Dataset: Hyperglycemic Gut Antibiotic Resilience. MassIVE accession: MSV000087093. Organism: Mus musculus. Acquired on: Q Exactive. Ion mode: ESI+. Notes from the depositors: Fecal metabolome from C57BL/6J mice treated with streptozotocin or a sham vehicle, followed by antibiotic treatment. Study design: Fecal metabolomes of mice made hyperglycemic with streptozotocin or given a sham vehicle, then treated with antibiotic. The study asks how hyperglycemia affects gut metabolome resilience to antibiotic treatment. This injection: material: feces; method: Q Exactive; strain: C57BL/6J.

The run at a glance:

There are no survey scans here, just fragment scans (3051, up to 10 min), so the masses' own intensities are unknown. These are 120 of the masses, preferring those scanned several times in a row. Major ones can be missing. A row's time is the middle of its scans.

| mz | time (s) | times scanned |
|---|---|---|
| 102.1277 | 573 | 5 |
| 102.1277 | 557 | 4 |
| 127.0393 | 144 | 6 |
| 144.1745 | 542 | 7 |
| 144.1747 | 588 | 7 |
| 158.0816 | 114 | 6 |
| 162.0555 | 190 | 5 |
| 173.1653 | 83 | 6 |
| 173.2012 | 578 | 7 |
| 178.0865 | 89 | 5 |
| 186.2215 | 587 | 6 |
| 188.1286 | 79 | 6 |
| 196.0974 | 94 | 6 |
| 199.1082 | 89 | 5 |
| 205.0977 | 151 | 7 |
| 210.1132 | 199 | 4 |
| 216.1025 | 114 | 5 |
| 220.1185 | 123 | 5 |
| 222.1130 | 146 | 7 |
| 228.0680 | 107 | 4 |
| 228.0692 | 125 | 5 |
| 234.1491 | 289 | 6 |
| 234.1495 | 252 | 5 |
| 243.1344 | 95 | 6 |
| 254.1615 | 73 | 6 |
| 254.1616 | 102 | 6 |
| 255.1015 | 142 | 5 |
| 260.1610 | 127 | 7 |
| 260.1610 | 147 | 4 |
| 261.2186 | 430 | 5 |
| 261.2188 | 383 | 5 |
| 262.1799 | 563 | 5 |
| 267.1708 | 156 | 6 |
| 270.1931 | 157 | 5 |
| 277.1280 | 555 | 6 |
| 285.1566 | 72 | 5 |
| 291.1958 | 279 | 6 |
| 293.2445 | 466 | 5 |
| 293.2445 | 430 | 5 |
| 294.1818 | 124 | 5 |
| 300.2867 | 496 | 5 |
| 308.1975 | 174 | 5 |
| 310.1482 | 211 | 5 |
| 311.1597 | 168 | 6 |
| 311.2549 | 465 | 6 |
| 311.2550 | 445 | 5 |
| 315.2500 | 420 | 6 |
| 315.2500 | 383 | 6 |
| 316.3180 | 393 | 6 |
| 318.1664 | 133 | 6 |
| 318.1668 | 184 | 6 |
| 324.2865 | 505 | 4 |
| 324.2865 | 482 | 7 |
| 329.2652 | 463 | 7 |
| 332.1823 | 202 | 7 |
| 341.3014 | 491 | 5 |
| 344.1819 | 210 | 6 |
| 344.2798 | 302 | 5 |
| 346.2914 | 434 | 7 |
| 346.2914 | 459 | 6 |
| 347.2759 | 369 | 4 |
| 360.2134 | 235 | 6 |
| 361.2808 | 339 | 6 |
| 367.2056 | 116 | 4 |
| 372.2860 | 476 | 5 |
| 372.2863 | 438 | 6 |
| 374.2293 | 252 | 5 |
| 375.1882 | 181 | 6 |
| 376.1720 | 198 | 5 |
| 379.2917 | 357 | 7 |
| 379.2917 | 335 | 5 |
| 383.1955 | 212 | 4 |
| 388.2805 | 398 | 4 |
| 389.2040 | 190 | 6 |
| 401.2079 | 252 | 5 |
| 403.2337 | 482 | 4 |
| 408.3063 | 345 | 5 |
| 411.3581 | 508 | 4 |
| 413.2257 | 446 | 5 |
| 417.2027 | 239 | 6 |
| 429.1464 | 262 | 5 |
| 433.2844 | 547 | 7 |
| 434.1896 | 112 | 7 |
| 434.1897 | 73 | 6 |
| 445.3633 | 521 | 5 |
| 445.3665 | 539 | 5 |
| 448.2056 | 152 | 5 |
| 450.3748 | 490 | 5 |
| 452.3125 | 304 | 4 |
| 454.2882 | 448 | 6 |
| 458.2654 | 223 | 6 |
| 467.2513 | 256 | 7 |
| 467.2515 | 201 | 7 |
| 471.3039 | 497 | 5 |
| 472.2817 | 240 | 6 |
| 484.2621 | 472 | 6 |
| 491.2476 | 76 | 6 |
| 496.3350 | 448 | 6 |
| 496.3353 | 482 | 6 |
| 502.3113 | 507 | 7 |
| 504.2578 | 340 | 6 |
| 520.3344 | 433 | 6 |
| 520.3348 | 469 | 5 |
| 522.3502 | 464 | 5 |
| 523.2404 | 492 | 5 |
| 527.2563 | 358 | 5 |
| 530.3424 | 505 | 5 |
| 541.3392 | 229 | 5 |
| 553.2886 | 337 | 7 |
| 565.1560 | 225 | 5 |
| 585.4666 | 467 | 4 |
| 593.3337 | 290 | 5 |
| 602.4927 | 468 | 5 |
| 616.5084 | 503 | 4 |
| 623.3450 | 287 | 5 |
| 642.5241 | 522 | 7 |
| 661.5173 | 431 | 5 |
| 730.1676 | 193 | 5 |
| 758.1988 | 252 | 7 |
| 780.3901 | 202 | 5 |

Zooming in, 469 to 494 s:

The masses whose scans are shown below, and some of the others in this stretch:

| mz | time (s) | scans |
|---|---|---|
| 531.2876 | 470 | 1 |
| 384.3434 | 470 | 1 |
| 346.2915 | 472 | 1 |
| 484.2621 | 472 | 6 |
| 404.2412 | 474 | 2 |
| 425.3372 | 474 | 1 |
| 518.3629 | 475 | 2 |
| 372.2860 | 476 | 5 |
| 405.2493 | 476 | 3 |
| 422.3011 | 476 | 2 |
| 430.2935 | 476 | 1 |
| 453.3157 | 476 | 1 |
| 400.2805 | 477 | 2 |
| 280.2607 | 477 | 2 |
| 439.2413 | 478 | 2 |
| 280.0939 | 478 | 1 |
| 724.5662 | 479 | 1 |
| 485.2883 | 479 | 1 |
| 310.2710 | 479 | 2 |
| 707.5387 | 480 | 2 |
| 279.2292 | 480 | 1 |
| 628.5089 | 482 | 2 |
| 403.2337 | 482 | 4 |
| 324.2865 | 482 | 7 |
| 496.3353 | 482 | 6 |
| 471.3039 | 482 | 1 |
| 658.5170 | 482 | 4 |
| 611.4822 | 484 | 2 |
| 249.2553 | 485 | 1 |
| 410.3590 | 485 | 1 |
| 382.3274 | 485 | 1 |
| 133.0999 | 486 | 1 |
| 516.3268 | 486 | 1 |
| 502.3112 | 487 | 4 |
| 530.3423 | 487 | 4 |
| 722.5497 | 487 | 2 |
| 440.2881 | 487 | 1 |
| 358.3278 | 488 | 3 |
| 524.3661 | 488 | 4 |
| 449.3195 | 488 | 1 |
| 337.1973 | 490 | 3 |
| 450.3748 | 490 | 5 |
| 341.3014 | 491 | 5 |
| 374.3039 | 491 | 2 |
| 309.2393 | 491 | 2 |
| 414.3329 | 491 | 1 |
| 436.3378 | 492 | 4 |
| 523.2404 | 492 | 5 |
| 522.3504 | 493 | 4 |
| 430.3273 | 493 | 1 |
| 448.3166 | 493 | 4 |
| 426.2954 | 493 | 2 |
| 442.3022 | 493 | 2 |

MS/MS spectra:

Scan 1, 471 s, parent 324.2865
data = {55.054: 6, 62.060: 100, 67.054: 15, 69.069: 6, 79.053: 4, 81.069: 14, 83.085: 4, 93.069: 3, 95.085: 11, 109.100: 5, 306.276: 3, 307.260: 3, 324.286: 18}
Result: Tentatively the lipid NAE 18:2 (C20H37NO2, [M+H]+). This scan alone may not settle the call. (p = 0.64).
Peak formulas, by exact mass:
- 324.286 C20H38NO2+ precursor
- 109.100 C8H13+
- 95.085 C7H11+
- 81.069 C6H9+
- 69.069 C5H9+
- 67.054 C5H7+
- 62.060 C2H8NO+
- 55.054 C4H7+

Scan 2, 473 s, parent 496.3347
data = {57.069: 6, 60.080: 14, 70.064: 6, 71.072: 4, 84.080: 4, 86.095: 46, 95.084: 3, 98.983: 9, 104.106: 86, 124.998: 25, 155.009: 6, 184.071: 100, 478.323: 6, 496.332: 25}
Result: The ion is C24H51NO7P+. (p = 1.00). Likely class: Glycerophospholipids.
Peak formulas, by exact mass:
- 184.071 C5H15NO4P+
- 155.009 C3H8O5P+
- 124.998 C2H6O4P+
- 104.106 C5H14NO+
- 98.983 H4O4P+
- 86.095 C5H12N+
- 70.064 C4H8N+
- 60.080 C3H10N+
- 57.069 C4H9+

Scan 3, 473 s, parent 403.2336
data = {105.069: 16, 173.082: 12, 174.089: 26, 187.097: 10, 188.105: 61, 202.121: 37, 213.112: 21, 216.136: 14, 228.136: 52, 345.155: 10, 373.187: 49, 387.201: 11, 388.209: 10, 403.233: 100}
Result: Possibly a dimer of the ion at 202.121. Candidate ion formulas, none certain: C20H35O8+, score 0.35. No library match.

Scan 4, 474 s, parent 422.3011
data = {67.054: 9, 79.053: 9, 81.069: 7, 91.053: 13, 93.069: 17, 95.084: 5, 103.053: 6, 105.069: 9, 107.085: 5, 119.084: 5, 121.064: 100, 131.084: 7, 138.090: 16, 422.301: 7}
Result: Ion C28H40NO2+, likely [M+H]+ of C28H39NO2; structure open. This scan alone may not settle the call. (p = 0.76).
Peak formulas, by exact mass:
- 422.301 C28H40NO2+ precursor
- 138.090 C8H12NO+
- 131.084 C10H11+
- 121.064 C8H9O+
- 119.084 C9H11+
- 107.085 C8H11+
- 105.069 C8H9+
- 103.053 C8H7+
- 95.084 C7H11+
- 93.069 C7H9+
- 91.053 C7H7+
- 81.069 C6H9+
- 79.053 C6H7+
- 67.054 C5H7+

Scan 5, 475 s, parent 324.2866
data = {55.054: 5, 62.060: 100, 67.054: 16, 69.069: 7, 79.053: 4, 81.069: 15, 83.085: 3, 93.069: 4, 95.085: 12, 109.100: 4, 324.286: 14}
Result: Tentatively the lipid NAE 18:2 (C20H37NO2, [M+H]+). This scan alone may not settle the call. (p = 0.65).
Peak formulas, by exact mass:
- 324.286 C20H38NO2+ precursor
- 109.100 C8H13+
- 95.085 C7H11+
- 93.069 C7H9+
- 81.069 C6H9+
- 69.069 C5H9+
- 67.054 C5H7+
- 62.060 C2H8NO+
- 55.054 C4H7+

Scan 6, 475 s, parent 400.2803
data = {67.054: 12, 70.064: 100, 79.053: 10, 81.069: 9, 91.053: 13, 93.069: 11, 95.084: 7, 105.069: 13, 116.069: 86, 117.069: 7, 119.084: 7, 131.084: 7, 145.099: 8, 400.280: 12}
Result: Best ion formula, uncertain: C25H38NO3+. This scan alone may not settle the call. (p = 0.68).
Peak formulas, by exact mass:
- 400.280 C25H38NO3+ precursor
- 145.099 C11H13+
- 131.084 C10H11+
- 119.084 C9H11+
- 117.069 C9H9+
- 116.069 C5H10NO2+
- 105.069 C8H9+
- 95.084 C7H11+
- 93.069 C7H9+
- 91.053 C7H7+
- 81.069 C6H9+
- 79.053 C6H7+
- 70.064 C4H8N+
- 67.054 C5H7+

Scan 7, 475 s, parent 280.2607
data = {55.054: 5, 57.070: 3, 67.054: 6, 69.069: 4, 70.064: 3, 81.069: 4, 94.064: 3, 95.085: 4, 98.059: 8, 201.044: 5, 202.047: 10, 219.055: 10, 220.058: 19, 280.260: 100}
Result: Best ion formula, uncertain: C18H34NO+. This scan alone may not settle the call.

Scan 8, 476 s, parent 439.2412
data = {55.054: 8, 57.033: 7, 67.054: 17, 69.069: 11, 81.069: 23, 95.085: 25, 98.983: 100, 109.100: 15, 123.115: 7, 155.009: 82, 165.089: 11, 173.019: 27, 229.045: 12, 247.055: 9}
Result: Ion C20H40O8P+, likely [M+H]+ of C20H39O8P; structure open. (p = 0.80).
Peak formulas, by exact mass:
- 247.055 C6H16O8P+ (loss of C14H24)
- 229.045 C6H14O7P+
- 173.019 C3H10O6P+
- 165.089 C10H13O2+
- 155.009 C3H8O5P+
- 123.115 C9H15+
- 109.100 C8H13+
- 98.983 H4O4P+
- 95.085 C7H11+
- 81.069 C6H9+
- 69.069 C5H9+
- 67.054 C5H7+
- 57.033 C3H5O+
- 55.054 C4H7+

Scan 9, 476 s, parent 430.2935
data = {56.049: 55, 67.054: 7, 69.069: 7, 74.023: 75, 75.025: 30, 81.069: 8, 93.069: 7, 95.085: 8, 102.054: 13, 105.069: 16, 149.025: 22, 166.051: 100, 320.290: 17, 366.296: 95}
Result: Best ion formula, uncertain: C23H44NO4S+. This scan alone may not settle the call. (p = 0.70).
Peak formulas, by exact mass:
- 149.025 C5H9O3S+
- 105.069 C8H9+
- 102.054 C4H8NO2+
- 95.085 C7H11+
- 93.069 C7H9+
- 81.069 C6H9+
- 74.023 C2H4NO2+
- 69.069 C5H9+
- 67.054 C5H7+
- 56.049 C3H6N+

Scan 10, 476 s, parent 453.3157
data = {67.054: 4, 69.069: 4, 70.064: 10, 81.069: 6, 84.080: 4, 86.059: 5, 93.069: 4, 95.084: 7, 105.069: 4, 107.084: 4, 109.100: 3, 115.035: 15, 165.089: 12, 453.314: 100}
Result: Low-mass fragments fit 86.059 C4H8NO+, 84.080 C5H10N+, 70.064 C4H8N+, 69.069 C5H9+. Possible markers: 84.080 (lysine or pipecolate immonium), 70.064 (proline immonium). No formula scored well. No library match.

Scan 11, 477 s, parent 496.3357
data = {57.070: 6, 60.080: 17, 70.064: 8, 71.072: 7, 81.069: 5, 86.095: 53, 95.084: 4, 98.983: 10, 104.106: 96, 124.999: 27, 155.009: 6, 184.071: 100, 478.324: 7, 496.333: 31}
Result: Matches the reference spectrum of LPC 16:0: C24H51NO7P, ion [M]+. Belongs to lysophosphatidylcholine.
Peak formulas, by exact mass:
- 478.324 C24H49NO6P+ (loss of H2O)
- 184.071 C5H15NO4P+
- 124.999 C2H6O4P+
- 104.106 C5H14NO+
- 98.983 H4O4P+
- 95.084 C7H11+
- 86.095 C5H12N+
- 81.069 C6H9+
- 60.080 C3H10N+
- 57.070 C4H9+

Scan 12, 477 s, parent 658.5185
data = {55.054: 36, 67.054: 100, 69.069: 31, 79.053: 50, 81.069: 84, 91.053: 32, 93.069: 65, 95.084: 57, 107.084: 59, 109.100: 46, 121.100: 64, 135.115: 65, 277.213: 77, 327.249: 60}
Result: Best ion formula, uncertain: C37H72NO8+. This scan alone may not settle the call. (p = 0.71).
Peak formulas, by exact mass:
- 327.249 C19H35O4+
- 277.213 C18H29O2+
- 135.115 C10H15+
- 121.100 C9H13+
- 109.100 C8H13+
- 107.084 C8H11+
- 95.084 C7H11+
- 93.069 C7H9+
- 91.053 C7H7+
- 81.069 C6H9+
- 79.053 C6H7+
- 69.069 C5H9+
- 67.054 C5H7+
- 55.054 C4H7+

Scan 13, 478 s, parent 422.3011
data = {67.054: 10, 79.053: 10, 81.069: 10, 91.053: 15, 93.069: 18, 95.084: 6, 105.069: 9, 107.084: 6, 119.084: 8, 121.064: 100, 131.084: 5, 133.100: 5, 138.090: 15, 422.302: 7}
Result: Best ion formula, uncertain: C28H40NO2+. This scan alone may not settle the call. (p = 0.86).
Peak formulas, by exact mass:
- 422.302 C28H40NO2+ precursor
- 138.090 C8H12NO+
- 133.100 C10H13+
- 131.084 C10H11+
- 121.064 C8H9O+
- 119.084 C9H11+
- 107.084 C8H11+
- 105.069 C8H9+
- 95.084 C7H11+
- 93.069 C7H9+
- 91.053 C7H7+
- 81.069 C6H9+
- 79.053 C6H7+
- 67.054 C5H7+

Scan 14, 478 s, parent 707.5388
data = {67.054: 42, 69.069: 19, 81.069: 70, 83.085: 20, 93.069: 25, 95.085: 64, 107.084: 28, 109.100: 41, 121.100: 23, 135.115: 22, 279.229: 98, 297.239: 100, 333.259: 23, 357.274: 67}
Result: Low-mass fragments fit 83.085 C6H11+, 69.069 C5H9+. Candidate ion formulas, none certain: C42H76O6P+, score 0.23. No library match.

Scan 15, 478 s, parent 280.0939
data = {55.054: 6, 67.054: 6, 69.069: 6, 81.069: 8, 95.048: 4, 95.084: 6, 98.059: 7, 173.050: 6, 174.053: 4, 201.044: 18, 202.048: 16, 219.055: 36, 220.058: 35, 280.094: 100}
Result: Mass differences fit C6H6 to 202.048. Low-mass fragments fit 69.069 C5H9+, 55.054 C4H7+. Candidate ion formulas, none certain: C12H14N3O5+, score 0.33. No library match.

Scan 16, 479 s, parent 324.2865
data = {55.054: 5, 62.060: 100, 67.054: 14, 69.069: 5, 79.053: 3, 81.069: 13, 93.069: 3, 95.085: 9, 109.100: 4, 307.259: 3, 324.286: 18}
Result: Tentatively the lipid NAE 18:2 (C20H37NO2, [M+H]+). This scan alone may not settle the call. (p = 0.54).
Peak formulas, by exact mass:
- 324.286 C20H38NO2+ precursor
- 109.100 C8H13+
- 95.085 C7H11+
- 81.069 C6H9+
- 69.069 C5H9+
- 67.054 C5H7+
- 62.060 C2H8NO+
- 55.054 C4H7+

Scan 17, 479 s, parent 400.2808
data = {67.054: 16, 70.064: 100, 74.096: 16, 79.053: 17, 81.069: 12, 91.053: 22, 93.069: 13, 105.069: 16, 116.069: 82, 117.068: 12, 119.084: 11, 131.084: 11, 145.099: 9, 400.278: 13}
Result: Best ion formula, uncertain: C25H38NO3+. This scan alone may not settle the call. (p = 0.61).
Peak formulas, by exact mass:
- 145.099 C11H13+
- 131.084 C10H11+
- 119.084 C9H11+
- 117.068 C9H9+
- 116.069 C5H10NO2+
- 105.069 C8H9+
- 93.069 C7H9+
- 91.053 C7H7+
- 81.069 C6H9+
- 79.053 C6H7+
- 74.096 C4H12N+
- 70.064 C4H8N+
- 67.054 C5H7+

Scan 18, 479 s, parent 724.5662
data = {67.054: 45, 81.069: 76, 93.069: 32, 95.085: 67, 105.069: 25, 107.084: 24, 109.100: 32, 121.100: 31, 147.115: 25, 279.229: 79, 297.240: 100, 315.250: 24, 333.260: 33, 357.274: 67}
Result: Candidate ion formulas, none certain: C42H79NO6P+, score 0.30. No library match.

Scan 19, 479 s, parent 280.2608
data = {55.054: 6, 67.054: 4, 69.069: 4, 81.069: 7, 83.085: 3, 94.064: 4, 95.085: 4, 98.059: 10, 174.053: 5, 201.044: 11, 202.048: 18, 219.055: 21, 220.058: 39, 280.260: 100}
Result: Best ion formula, uncertain: C18H34NO+. This scan alone may not settle the call.

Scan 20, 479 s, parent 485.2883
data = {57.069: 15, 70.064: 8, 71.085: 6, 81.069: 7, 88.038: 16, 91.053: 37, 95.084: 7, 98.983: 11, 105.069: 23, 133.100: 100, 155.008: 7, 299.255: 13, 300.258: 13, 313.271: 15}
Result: Tentatively the lipid LPG 16:0 (C22H45O9P, [M+H]+). This scan alone may not settle the call. (p = 0.60).
Peak formulas, by exact mass:
- 313.271 C19H37O3+ (loss of C3H9O6P)
- 299.255 C18H35O3+ (loss of C4H11O6P)
- 155.008 C3H8O5P+
- 133.100 C10H13+
- 105.069 C8H9+
- 98.983 H4O4P+
- 95.084 C7H11+
- 91.053 C7H7+
- 81.069 C6H9+
- 71.085 C5H11+
- 57.069 C4H9+

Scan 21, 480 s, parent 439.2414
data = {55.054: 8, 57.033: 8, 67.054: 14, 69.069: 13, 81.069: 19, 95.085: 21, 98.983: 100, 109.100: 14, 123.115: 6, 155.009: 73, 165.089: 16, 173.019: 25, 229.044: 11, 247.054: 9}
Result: Ion C20H40O8P+, likely [M+H]+ of C20H39O8P; structure open. (p = 0.80).
Peak formulas, by exact mass:
- 173.019 C3H10O6P+
- 165.089 C10H13O2+
- 155.009 C3H8O5P+
- 123.115 C9H15+
- 109.100 C8H13+
- 98.983 H4O4P+
- 95.085 C7H11+
- 81.069 C6H9+
- 69.069 C5H9+
- 67.054 C5H7+
- 57.033 C3H5O+
- 55.054 C4H7+

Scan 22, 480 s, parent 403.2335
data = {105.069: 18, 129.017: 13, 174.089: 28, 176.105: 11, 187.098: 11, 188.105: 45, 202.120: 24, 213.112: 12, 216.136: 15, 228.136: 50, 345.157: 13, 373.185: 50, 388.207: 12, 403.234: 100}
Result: Candidate ion formulas, none certain: C20H35O8+, score 0.43. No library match.

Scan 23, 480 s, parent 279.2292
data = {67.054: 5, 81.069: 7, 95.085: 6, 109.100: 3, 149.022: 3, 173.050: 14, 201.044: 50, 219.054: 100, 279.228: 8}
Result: The ion is C18H31O2+. This scan alone may not settle the call.

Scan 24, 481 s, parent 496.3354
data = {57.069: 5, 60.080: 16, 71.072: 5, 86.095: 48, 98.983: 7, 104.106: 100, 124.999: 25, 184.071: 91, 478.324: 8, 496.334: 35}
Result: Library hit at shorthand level: LPC 16:0 | C24H51NO7P | [M]+. (lysophosphatidylcholine).
Peak formulas, by exact mass:
- 496.334 C24H51NO7P+ precursor
- 478.324 C24H49NO6P+ (loss of H2O)
- 184.071 C5H15NO4P+
- 124.999 C2H6O4P+
- 104.106 C5H14NO+
- 98.983 H4O4P+
- 86.095 C5H12N+
- 60.080 C3H10N+
- 57.069 C4H9+

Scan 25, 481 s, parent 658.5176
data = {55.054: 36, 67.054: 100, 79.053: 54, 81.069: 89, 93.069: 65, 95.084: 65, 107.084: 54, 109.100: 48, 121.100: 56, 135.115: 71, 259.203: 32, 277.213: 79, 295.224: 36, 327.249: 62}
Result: Best ion formula, uncertain: C37H72NO8+. This scan alone may not settle the call. (p = 0.57).
Peak formulas, by exact mass:
- 327.249 C19H35O4+
- 295.224 C18H31O3+
- 277.213 C18H29O2+
- 259.203 C18H27O+
- 135.115 C10H15+
- 121.100 C9H13+
- 109.100 C8H13+
- 107.084 C8H11+
- 95.084 C7H11+
- 93.069 C7H9+
- 81.069 C6H9+
- 79.053 C6H7+
- 67.054 C5H7+
- 55.054 C4H7+

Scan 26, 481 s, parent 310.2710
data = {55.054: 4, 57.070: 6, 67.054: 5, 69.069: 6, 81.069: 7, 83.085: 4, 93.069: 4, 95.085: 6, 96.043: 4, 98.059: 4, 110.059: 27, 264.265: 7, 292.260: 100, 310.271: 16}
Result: The ion is C19H36NO2+. (p = 1.00).
Peak formulas, by exact mass:
- 310.271 C19H36NO2+ precursor
- 292.260 C19H34NO+ (loss of H2O)
- 110.059 C6H8NO+
- 98.059 C5H8NO+
- 95.085 C7H11+
- 93.069 C7H9+
- 81.069 C6H9+
- 69.069 C5H9+
- 67.054 C5H7+
- 57.070 C4H9+
- 55.054 C4H7+

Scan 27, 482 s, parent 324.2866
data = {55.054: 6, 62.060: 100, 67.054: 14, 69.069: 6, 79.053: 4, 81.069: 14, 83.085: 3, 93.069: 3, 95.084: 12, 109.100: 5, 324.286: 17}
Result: Likely the lipid NAE 18:2 (C20H37NO2, [M+H]+). This scan alone may not settle the call. (p = 0.70).
Peak formulas, by exact mass:
- 324.286 C20H38NO2+ precursor
- 109.100 C8H13+
- 95.084 C7H11+
- 81.069 C6H9+
- 69.069 C5H9+
- 67.054 C5H7+
- 62.060 C2H8NO+
- 55.054 C4H7+

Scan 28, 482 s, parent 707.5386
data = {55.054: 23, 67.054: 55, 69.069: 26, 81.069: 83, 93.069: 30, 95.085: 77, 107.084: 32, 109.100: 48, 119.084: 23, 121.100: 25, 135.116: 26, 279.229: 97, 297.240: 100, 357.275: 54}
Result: Low-mass fragments fit 69.069 C5H9+, 55.054 C4H7+. Candidate ion formulas, none certain: C42H76O6P+, score 0.25. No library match.

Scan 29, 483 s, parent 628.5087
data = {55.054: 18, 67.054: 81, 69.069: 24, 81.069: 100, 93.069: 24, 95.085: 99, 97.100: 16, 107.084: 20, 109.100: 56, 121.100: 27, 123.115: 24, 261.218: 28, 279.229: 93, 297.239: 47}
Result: Ion C36H70NO7+, likely [M+NH4]+ of C36H66O7; structure open. (p = 0.95).
Peak formulas, by exact mass:
- 297.239 C18H33O3+
- 279.229 C18H31O2+
- 261.218 C18H29O+
- 123.115 C9H15+
- 121.100 C9H13+
- 109.100 C8H13+
- 107.084 C8H11+
- 97.100 C7H13+
- 95.085 C7H11+
- 93.069 C7H9+
- 81.069 C6H9+
- 69.069 C5H9+
- 67.054 C5H7+
- 55.054 C4H7+

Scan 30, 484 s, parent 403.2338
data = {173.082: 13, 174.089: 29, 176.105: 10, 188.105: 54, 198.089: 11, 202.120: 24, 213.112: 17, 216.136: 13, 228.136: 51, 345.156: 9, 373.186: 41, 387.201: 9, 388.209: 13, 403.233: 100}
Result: Candidate ion formulas, none certain: C20H35O8+, score 0.38. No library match.

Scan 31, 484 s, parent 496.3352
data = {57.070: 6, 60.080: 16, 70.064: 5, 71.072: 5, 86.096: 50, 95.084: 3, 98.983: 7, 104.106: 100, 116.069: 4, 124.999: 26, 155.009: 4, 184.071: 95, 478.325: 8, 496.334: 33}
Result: Lipid LPC 16:0 (C24H51NO7P, [M]+), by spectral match. (lysophosphatidylcholine).
Peak formulas, by exact mass:
- 496.334 C24H51NO7P+ precursor
- 478.325 C24H49NO6P+ (loss of H2O)
- 184.071 C5H15NO4P+
- 124.999 C2H6O4P+
- 104.106 C5H14NO+
- 98.983 H4O4P+
- 95.084 C7H11+
- 86.096 C5H12N+
- 60.080 C3H10N+
- 57.070 C4H9+

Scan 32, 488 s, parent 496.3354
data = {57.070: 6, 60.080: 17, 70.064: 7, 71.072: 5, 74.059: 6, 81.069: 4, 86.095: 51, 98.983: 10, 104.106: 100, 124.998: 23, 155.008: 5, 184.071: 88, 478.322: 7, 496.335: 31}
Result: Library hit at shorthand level: LPC 16:0 | C24H51NO7P | [M]+. Compound class: lysophosphatidylcholine.
Peak formulas, by exact mass:
- 496.335 C24H51NO7P+ precursor
- 184.071 C5H15NO4P+
- 124.998 C2H6O4P+
- 104.106 C5H14NO+
- 98.983 H4O4P+
- 86.095 C5H12N+
- 81.069 C6H9+
- 60.080 C3H10N+
- 57.070 C4H9+

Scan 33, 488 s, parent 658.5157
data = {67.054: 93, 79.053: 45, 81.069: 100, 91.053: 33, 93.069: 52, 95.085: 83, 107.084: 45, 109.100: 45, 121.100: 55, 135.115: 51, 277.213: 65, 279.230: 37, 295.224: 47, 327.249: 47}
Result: No formula scored well. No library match.

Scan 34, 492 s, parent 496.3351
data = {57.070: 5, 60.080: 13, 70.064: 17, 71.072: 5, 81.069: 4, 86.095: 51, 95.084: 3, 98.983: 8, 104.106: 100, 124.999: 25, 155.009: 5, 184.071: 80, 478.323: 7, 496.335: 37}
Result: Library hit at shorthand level: LPC 16:0 | C24H51NO7P | [M]+. Belongs to lysophosphatidylcholine.
Peak formulas, by exact mass:
- 496.335 C24H51NO7P+ precursor
- 184.071 C5H15NO4P+
- 124.999 C2H6O4P+
- 104.106 C5H14NO+
- 98.983 H4O4P+
- 95.084 C7H11+
- 86.095 C5H12N+
- 81.069 C6H9+
- 60.080 C3H10N+
- 57.070 C4H9+

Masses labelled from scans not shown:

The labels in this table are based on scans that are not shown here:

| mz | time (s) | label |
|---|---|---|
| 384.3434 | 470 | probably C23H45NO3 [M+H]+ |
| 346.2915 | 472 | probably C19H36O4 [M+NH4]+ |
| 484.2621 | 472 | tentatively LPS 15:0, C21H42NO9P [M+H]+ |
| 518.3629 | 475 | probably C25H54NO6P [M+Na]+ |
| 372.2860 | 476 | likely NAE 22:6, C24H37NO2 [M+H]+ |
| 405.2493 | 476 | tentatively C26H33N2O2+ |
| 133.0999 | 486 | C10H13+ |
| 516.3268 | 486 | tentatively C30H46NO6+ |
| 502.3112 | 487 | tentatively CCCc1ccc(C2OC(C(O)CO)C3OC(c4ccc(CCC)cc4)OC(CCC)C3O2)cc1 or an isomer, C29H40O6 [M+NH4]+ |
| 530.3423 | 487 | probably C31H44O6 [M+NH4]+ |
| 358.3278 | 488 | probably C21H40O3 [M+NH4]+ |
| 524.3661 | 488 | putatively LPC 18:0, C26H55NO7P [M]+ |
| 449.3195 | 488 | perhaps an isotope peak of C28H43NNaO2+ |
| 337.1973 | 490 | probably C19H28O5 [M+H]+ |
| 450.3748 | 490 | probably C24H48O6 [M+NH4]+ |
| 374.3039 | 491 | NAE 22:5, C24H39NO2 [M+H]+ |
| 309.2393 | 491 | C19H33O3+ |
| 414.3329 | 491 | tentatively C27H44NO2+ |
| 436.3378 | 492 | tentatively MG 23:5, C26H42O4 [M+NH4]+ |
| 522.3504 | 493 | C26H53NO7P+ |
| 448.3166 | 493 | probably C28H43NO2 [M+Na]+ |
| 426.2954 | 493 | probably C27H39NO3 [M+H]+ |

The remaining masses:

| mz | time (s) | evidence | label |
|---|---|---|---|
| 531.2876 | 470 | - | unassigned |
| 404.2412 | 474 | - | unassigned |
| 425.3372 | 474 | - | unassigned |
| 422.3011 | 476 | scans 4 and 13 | probably C28H39NO2 [M+H]+ |
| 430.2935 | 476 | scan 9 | tentatively C23H44NO4S+ |
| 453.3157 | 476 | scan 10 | unassigned |
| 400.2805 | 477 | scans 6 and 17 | tentatively C25H38NO3+ |
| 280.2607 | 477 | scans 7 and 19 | tentatively C18H34NO+ |
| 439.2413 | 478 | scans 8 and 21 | probably C20H39O8P [M+H]+ |
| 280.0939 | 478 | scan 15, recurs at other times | unassigned (perhaps background, or a peak's tail) |
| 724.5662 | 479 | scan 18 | unassigned |
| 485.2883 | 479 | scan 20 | tentatively LPG 16:0, C22H45O9P [M+H]+ |
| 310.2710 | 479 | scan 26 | C19H36NO2+ |
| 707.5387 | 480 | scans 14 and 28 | unassigned |
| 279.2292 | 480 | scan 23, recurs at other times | probably C18H31O2+ (perhaps background, or a peak's tail) |
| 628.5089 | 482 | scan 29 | probably C36H66O7 [M+NH4]+ |
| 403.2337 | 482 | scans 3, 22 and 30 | unassigned |
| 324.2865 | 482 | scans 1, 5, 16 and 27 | likely NAE 18:2, C20H37NO2 [M+H]+ |
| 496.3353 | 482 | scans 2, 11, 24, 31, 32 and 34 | putatively LPC 16:0, C24H51NO7P [M]+ |
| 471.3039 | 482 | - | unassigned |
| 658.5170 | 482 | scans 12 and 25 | tentatively C37H72NO8+ |
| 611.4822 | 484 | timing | probably [M+H]+ of the molecule that gives 628.5089 (C36H66O7) |
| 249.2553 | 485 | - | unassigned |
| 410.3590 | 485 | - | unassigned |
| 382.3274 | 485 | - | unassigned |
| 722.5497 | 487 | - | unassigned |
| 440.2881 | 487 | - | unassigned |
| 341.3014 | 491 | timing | probably [M+H]+ of the molecule that gives 358.3278 (C21H40O3) |
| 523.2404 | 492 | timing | probably [M+K]+ of the molecule that gives 502.3112 (C29H40O6) |
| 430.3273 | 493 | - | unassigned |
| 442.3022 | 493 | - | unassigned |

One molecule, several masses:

- At 482 s, 2 masses probably come from one molecule, C36H66O7: 628.5089 [M+NH4]+ and 611.4822 [M+H]+.
- At 487 s, 2 masses probably come from one molecule, tentatively CCCc1ccc(C2OC(C(O)CO)C3OC(c4ccc(CCC)cc4)OC(CCC)C3O2)cc1 or an isomer (C29H40O6): 502.3112 [M+NH4]+ and 523.2404 [M+K]+.
- At 488 s, 2 masses probably come from one molecule, C21H40O3: 358.3278 [M+NH4]+ and 341.3014 [M+H]+.